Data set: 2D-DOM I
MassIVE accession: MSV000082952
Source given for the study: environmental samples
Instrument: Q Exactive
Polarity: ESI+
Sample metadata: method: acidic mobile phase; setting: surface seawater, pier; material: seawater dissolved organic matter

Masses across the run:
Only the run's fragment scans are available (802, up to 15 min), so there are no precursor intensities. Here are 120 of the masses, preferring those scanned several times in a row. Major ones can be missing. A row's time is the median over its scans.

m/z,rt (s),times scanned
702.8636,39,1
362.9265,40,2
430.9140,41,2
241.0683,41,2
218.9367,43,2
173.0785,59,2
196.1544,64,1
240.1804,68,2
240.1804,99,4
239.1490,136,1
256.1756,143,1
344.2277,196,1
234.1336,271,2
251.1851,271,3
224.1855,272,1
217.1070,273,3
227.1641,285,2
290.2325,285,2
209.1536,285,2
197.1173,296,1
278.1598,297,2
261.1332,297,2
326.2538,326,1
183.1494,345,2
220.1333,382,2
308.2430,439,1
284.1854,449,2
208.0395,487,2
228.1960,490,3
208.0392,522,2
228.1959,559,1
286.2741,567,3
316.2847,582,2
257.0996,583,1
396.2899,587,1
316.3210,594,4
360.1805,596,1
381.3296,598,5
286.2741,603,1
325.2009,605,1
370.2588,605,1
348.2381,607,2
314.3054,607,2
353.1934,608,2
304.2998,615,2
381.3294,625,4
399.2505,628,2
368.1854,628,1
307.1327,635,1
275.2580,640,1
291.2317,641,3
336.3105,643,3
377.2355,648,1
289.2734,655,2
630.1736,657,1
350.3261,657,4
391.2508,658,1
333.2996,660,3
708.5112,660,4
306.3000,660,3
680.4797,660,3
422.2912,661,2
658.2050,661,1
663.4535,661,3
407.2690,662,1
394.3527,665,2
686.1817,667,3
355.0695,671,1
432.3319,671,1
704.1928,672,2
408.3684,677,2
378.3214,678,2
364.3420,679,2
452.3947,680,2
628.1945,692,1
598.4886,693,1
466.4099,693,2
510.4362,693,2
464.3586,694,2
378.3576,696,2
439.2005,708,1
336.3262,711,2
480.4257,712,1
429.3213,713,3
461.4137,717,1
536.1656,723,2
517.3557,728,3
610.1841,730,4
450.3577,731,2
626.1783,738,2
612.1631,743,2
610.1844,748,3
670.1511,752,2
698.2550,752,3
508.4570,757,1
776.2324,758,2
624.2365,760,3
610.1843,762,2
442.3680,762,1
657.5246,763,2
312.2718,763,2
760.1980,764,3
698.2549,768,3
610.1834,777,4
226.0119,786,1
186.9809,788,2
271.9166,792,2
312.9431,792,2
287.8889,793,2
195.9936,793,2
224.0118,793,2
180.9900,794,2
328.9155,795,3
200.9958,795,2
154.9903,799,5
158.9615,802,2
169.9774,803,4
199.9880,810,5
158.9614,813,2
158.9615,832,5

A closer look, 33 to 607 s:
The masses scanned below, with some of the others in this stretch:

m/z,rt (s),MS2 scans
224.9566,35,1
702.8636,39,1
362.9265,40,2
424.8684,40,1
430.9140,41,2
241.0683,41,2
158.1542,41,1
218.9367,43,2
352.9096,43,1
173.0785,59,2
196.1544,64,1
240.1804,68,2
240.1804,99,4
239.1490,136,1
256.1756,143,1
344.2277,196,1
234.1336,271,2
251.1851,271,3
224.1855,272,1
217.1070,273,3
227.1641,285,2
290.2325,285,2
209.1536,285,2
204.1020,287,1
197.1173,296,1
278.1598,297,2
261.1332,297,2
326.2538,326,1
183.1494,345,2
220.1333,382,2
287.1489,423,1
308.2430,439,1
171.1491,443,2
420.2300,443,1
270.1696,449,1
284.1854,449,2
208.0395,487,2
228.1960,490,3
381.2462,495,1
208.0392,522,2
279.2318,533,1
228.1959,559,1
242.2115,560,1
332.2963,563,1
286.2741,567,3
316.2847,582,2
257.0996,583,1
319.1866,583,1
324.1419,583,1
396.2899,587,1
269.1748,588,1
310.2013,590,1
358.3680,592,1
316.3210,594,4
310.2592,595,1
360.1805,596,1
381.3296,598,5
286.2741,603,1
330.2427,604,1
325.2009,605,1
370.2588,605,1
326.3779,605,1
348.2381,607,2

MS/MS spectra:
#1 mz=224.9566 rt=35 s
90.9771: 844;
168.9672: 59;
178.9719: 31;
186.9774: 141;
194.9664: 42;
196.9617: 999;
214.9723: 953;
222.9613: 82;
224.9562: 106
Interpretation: Reads as inorganic or metal-containing ion.

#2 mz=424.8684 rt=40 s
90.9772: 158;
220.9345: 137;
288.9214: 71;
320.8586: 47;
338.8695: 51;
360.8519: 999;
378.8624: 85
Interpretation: Reads as inorganic or metal-containing ion.

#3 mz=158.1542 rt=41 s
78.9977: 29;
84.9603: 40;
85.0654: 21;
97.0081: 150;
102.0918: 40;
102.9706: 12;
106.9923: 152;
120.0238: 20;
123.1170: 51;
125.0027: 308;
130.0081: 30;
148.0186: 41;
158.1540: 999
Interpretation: Best ion formula, uncertain: C9H20NO+. The call may need more than this one scan.

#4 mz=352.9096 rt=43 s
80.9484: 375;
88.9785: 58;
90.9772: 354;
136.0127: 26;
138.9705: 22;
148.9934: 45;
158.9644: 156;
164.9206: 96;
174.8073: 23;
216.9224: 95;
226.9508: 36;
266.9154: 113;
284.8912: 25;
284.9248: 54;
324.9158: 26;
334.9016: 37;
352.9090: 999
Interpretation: Reads as inorganic or metal-containing ion.

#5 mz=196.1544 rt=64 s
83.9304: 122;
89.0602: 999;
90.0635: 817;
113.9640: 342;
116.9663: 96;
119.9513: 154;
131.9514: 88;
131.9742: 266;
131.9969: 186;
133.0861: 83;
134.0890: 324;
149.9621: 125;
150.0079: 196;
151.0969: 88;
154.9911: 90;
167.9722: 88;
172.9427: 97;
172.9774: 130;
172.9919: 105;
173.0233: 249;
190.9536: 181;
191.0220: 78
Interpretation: [M+NH4]+ of C8H18O4; best candidate, uncertain: 2-[2-(2-Ethoxyethoxy)ethoxy]ethanol, CCOCCOCCOCCO. Much of the strong signal is not assigned to this ion.

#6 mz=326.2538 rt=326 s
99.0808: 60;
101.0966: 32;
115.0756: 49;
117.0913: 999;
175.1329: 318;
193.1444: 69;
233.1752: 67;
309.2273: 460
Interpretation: [M+NH4]+ of C15H32O6; a weak lead is PPG (5), CC(O)COC(C)COC(C)COC(C)COC(C)CO or something close to it. Likely class: Organooxygen compounds.
Fragment ions: m/z 99.0808 C6H11O+; m/z 115.0756 C6H11O2+; m/z 117.0913 C6H13O2+; m/z 175.1329 C9H19O3+; m/z 193.1444 C9H21O4+; m/z 233.1752 C12H25O4+; m/z 309.2273 C15H33O6+ (loss of NH3)
Structure candidates for C15H32O6 [M+NH4]+, most likely first: PPG (5), CC(O)COC(C)COC(C)COC(C)COC(C)CO 33%; OCCCOCCCOCCCOCCCOCCCO 22%; CC(O)COCC(C)OCC(C)OCC(C)OCC(C)O (in silico) 6%; CC(O)COC(C)COCC(C)OCC(C)OCC(C)O 4%; CC(O)COCC(C)OC(C)COCC(C)OC(C)CO 3%; none of these 32%

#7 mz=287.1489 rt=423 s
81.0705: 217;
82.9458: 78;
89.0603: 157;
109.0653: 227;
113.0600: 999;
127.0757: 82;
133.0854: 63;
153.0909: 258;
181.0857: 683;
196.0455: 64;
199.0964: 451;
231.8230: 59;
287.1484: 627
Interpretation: Tentative formulas, best first: C14H23O6+ 0.89. Top candidate: [M+H]+ of C14H22O6. If C14H23O6+: fragment formulas: 199.0964 C10H15O4+, 181.0857 C10H13O3+, 153.0909 C9H13O2+, 133.0854 C6H13O3+, 127.0757 C7H11O2+, 113.0600 C6H9O2+, 109.0653 C7H9O+, 89.0603 C4H9O2+, 81.0705 C6H9+. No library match.

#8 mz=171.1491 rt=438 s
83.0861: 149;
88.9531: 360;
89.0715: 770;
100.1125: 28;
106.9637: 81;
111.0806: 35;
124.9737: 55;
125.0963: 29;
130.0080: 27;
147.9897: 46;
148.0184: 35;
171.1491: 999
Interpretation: Likely formula C9H18N2O ([M+H]+, ion C9H19N2O+). This scan alone may not settle the call.
Fragment ions: m/z 83.0861 C6H11+ (loss of C3H8N2O); m/z 89.0715 C3H9N2O+ (loss of C6H10); m/z 111.0806 C7H11O+ (loss of C2H8N2); m/z 171.1491 C9H19N2O+ (precursor)

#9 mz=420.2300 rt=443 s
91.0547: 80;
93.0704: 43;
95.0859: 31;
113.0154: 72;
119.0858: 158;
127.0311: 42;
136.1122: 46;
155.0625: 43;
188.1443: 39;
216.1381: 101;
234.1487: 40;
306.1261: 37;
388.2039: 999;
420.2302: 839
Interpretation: Losses from the precursor: CH4O to 388.2039. By mass alone: 119.0858 C9H11+, 91.0547 C7H7+. Tentative formulas, best first: C23H35NO4P+ 0.23. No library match.

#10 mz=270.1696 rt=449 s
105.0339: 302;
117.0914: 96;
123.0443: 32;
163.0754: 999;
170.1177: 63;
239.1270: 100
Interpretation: Likely formula C14H20O4 ([M+NH4]+, ion C14H24NO4+). Much of the strong signal is not assigned to this ion.

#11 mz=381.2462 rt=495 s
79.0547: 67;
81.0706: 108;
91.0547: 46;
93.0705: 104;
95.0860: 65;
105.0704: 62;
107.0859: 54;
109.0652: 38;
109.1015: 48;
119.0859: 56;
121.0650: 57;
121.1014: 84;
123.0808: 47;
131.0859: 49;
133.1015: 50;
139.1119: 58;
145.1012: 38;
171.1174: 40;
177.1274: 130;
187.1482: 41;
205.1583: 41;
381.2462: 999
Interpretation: Tentative formulas, best first: C22H37O3S+ 0.55. If C22H37O3S+: peaks explained: 205.1583 C14H21O+, 187.1482 C14H19+, 177.1274 C12H17O+, 171.1174 C13H15+, 145.1012 C11H13+, 139.1119 C9H15O+, 133.1015 C10H13+, 131.0859 C10H11+, 123.0808 C8H11O+, 121.1014 C9H13+, 121.0650 C8H9O+, 119.0859 C9H11+, 109.1015 C8H13+, 109.0652 C7H9O+, 107.0859 C8H11+, 105.0704 C8H9+, 95.0860 C7H11+, 93.0705 C7H9+, 91.0547 C7H7+, 81.0706 C6H9+, 79.0547 C6H7+. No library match.

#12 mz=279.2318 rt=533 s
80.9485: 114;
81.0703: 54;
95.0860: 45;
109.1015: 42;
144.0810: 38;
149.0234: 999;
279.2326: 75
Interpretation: Ion formula C18H31O2+; adduct and structure open. Much of the strong signal is not assigned to this ion.

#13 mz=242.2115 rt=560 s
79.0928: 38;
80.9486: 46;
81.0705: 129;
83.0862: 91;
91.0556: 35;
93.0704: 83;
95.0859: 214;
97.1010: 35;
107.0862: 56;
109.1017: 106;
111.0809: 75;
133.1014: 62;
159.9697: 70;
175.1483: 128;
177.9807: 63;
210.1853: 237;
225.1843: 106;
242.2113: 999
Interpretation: [M+H]+ of C14H27NO2; a weak lead is methyl (Z)-13-aminotridec-8-enoate, COC(=O)CCCCCCC=CCCCCN or something close to it.
Fragment ions: m/z 81.0705 C6H9+; m/z 83.0862 C6H11+; m/z 93.0704 C7H9+; m/z 95.0859 C7H11+; m/z 97.1010 C7H13+; m/z 107.0862 C8H11+; m/z 109.1017 C8H13+; m/z 111.0809 C7H11O+; m/z 133.1014 C10H13+; m/z 175.1483 C13H19+; m/z 210.1853 C13H24NO+ (loss of CH4O); m/z 242.2113 C14H28NO2+ (precursor)

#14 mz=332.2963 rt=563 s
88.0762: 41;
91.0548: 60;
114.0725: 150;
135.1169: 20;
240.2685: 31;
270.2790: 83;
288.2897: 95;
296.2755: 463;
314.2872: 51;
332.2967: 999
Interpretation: Losses from the precursor: H2O to 314.2872, 2 H2O to 296.2755. By mass alone: 91.0548 C7H7+, 88.0762 C4H10NO+. No formula scored well. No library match.

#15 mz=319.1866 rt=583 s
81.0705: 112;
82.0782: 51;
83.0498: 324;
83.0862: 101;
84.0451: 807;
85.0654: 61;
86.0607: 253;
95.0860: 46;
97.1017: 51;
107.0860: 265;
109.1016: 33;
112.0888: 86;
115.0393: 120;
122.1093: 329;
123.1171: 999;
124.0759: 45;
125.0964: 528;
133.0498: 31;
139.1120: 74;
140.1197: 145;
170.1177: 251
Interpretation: Likely formula C14H23NO6 ([M+NH4]+, ion C14H27N2O6+). Likely class: Fatty Acyls. Another ion of the same compound would help confirm this.
Fragment ions: m/z 81.0705 C6H9+; m/z 83.0498 C5H7O+; m/z 83.0862 C6H11+; m/z 84.0451 C4H6NO+; m/z 85.0654 C5H9O+; m/z 86.0607 C4H8NO+; m/z 95.0860 C7H11+; m/z 97.1017 C7H13+; m/z 107.0860 C8H11+; m/z 115.0393 C5H7O3+; m/z 123.1171 C9H15+; m/z 124.0759 C7H10NO+; m/z 125.0964 C8H13O+; m/z 139.1120 C9H15O+; m/z 170.1177 C9H16NO2+

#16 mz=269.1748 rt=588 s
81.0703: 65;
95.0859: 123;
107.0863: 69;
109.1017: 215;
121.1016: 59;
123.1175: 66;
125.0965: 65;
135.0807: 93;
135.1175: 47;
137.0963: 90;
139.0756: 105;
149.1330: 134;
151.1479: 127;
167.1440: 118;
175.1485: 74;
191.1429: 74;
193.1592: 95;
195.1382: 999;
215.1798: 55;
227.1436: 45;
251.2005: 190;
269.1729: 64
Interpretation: Likely formula C15H24O4 ([M+H]+, ion C15H25O4+).
Fragment ions: m/z 81.0703 C6H9+; m/z 95.0859 C7H11+; m/z 107.0863 C8H11+; m/z 109.1017 C8H13+; m/z 121.1016 C9H13+; m/z 123.1175 C9H15+; m/z 125.0965 C8H13O+; m/z 135.0807 C9H11O+; m/z 135.1175 C10H15+; m/z 137.0963 C9H13O+; m/z 139.0756 C8H11O2+; m/z 149.1330 C11H17+; m/z 151.1479 C11H19+; m/z 167.1440 C11H19O+; m/z 175.1485 C13H19+ (loss of C2H6O4); m/z 191.1429 C13H19O+ (loss of C2H6O3); m/z 193.1592 C13H21O+ (loss of C2H4O3); m/z 195.1382 C12H19O2+ (loss of C3H6O2); m/z 269.1729 C15H25O4+ (precursor)

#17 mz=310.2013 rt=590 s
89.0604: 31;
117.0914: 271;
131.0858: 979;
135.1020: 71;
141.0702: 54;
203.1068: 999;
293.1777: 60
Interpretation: Likely formula C17H24O4 ([M+NH4]+, ion C17H28NO4+).
Fragment ions: m/z 117.0914 C6H13O2+; m/z 131.0858 C10H11+; m/z 135.1020 C6H15O3+; m/z 141.0702 C11H9+

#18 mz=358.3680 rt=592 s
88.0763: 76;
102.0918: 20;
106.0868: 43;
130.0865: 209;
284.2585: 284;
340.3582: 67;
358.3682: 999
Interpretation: Ion formula C22H48NO2+; adduct and structure open.

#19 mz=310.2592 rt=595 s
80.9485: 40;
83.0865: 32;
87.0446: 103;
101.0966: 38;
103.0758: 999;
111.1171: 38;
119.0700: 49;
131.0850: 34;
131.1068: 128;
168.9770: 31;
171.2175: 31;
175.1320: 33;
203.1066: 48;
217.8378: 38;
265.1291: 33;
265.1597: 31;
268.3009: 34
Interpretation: By mass alone: 103.0758 C5H11O2+, 87.0446 C4H7O2+. No formula scored well. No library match.

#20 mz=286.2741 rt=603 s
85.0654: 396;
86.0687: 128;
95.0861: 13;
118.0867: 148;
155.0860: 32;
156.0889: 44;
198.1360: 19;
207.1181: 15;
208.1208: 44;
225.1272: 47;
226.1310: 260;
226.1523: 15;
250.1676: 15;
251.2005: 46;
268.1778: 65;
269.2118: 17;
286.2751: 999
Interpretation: Ion formula C17H36NO2+; adduct and structure open.

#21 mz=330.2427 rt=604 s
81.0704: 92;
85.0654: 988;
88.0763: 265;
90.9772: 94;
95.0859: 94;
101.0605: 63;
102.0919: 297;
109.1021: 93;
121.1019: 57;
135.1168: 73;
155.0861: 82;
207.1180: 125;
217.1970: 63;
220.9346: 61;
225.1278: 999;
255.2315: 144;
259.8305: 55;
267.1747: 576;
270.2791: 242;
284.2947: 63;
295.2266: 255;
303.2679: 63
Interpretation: Ion formula C21H32NO2+; adduct and structure open.
Fragment ions: m/z 81.0704 C6H9+; m/z 85.0654 C5H9O+; m/z 95.0859 C7H11+; m/z 101.0605 C5H9O2+; m/z 109.1021 C8H13+; m/z 121.1019 C9H13+; m/z 135.1168 C10H15+; m/z 155.0861 C12H11+; m/z 267.1747 C19H23O+

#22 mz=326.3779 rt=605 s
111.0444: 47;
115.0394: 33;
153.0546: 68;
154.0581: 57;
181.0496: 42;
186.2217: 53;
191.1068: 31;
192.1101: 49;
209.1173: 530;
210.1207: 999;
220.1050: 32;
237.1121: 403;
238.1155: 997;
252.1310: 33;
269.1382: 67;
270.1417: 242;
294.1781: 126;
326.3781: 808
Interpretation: Best ion formula, uncertain: C22H48N+. Much of the strong signal is not assigned to this ion.

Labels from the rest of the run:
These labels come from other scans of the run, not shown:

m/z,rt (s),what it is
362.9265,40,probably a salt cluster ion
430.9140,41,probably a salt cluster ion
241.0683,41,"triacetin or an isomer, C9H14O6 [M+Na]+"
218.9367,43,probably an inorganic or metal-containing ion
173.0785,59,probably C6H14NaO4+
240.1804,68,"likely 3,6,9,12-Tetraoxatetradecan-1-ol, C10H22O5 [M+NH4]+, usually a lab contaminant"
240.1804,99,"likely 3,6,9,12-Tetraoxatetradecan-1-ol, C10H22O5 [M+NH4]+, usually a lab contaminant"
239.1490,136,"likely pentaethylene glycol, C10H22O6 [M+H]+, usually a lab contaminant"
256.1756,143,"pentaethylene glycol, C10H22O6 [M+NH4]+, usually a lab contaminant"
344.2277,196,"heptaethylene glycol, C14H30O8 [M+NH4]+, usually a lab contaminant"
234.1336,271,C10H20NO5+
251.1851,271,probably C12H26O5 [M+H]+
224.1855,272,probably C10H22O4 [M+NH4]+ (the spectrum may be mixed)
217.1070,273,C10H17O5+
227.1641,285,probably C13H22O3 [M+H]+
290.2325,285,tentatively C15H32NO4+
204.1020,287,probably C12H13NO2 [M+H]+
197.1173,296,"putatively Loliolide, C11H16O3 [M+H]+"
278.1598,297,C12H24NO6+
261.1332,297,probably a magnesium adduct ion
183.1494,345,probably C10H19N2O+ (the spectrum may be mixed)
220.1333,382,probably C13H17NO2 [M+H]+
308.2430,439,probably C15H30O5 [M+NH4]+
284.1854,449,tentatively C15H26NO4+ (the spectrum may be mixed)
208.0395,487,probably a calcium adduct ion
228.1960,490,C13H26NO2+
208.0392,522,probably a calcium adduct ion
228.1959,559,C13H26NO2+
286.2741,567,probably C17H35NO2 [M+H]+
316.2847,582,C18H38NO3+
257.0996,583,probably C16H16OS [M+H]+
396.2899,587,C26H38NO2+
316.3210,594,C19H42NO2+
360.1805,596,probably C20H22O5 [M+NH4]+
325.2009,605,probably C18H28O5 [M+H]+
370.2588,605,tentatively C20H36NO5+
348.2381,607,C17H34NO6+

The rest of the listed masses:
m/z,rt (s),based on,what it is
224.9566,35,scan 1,probably an inorganic or metal-containing ion
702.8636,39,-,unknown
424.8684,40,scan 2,probably an inorganic or metal-containing ion
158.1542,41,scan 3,tentatively C9H20NO+
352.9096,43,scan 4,probably an inorganic or metal-containing ion
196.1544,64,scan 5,"tentatively 2-[2-(2-Ethoxyethoxy)ethoxy]ethanol, C8H18O4 [M+NH4]+ (the spectrum may be mixed), usually a lab contaminant"
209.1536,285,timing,probably [M+H-H2O]+ of the molecule that gives 227.1641 (C13H22O3)
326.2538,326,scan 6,"tentatively PPG (5) or an isomer, C15H32O6 [M+NH4]+, usually a lab contaminant"
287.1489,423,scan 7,unknown
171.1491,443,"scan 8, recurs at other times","probably C9H18N2O [M+H]+ (perhaps background, or a peak's tail)"
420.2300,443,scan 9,unknown
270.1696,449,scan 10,probably C14H20O4 [M+NH4]+ (the spectrum may be mixed)
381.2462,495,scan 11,unknown
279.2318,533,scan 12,probably C18H31O2+ (the spectrum may be mixed)
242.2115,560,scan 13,"tentatively methyl (Z)-13-aminotridec-8-enoate or an isomer, C14H27NO2 [M+H]+"
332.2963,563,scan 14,unknown
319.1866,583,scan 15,probably C14H23NO6 [M+NH4]+
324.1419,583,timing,probably [M+Na]+ of the molecule that gives 319.1866 (C14H23NO6)
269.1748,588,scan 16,probably C15H24O4 [M+H]+
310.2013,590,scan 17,probably C17H24O4 [M+NH4]+
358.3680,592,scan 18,probably C22H48NO2+
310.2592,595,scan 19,unknown
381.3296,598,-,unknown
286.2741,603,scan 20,probably C17H36NO2+
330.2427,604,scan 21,C21H32NO2+
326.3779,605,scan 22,tentatively C22H48N+ (the spectrum may be mixed)

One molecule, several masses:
- At 285 s, 2 masses probably come from one molecule, C13H22O3: 227.1641 [M+H]+ and 209.1536 [M+H-H2O]+.
- At 583 s, 2 masses probably come from one molecule, C14H23NO6: 319.1866 [M+NH4]+ and 324.1419 [M+Na]+.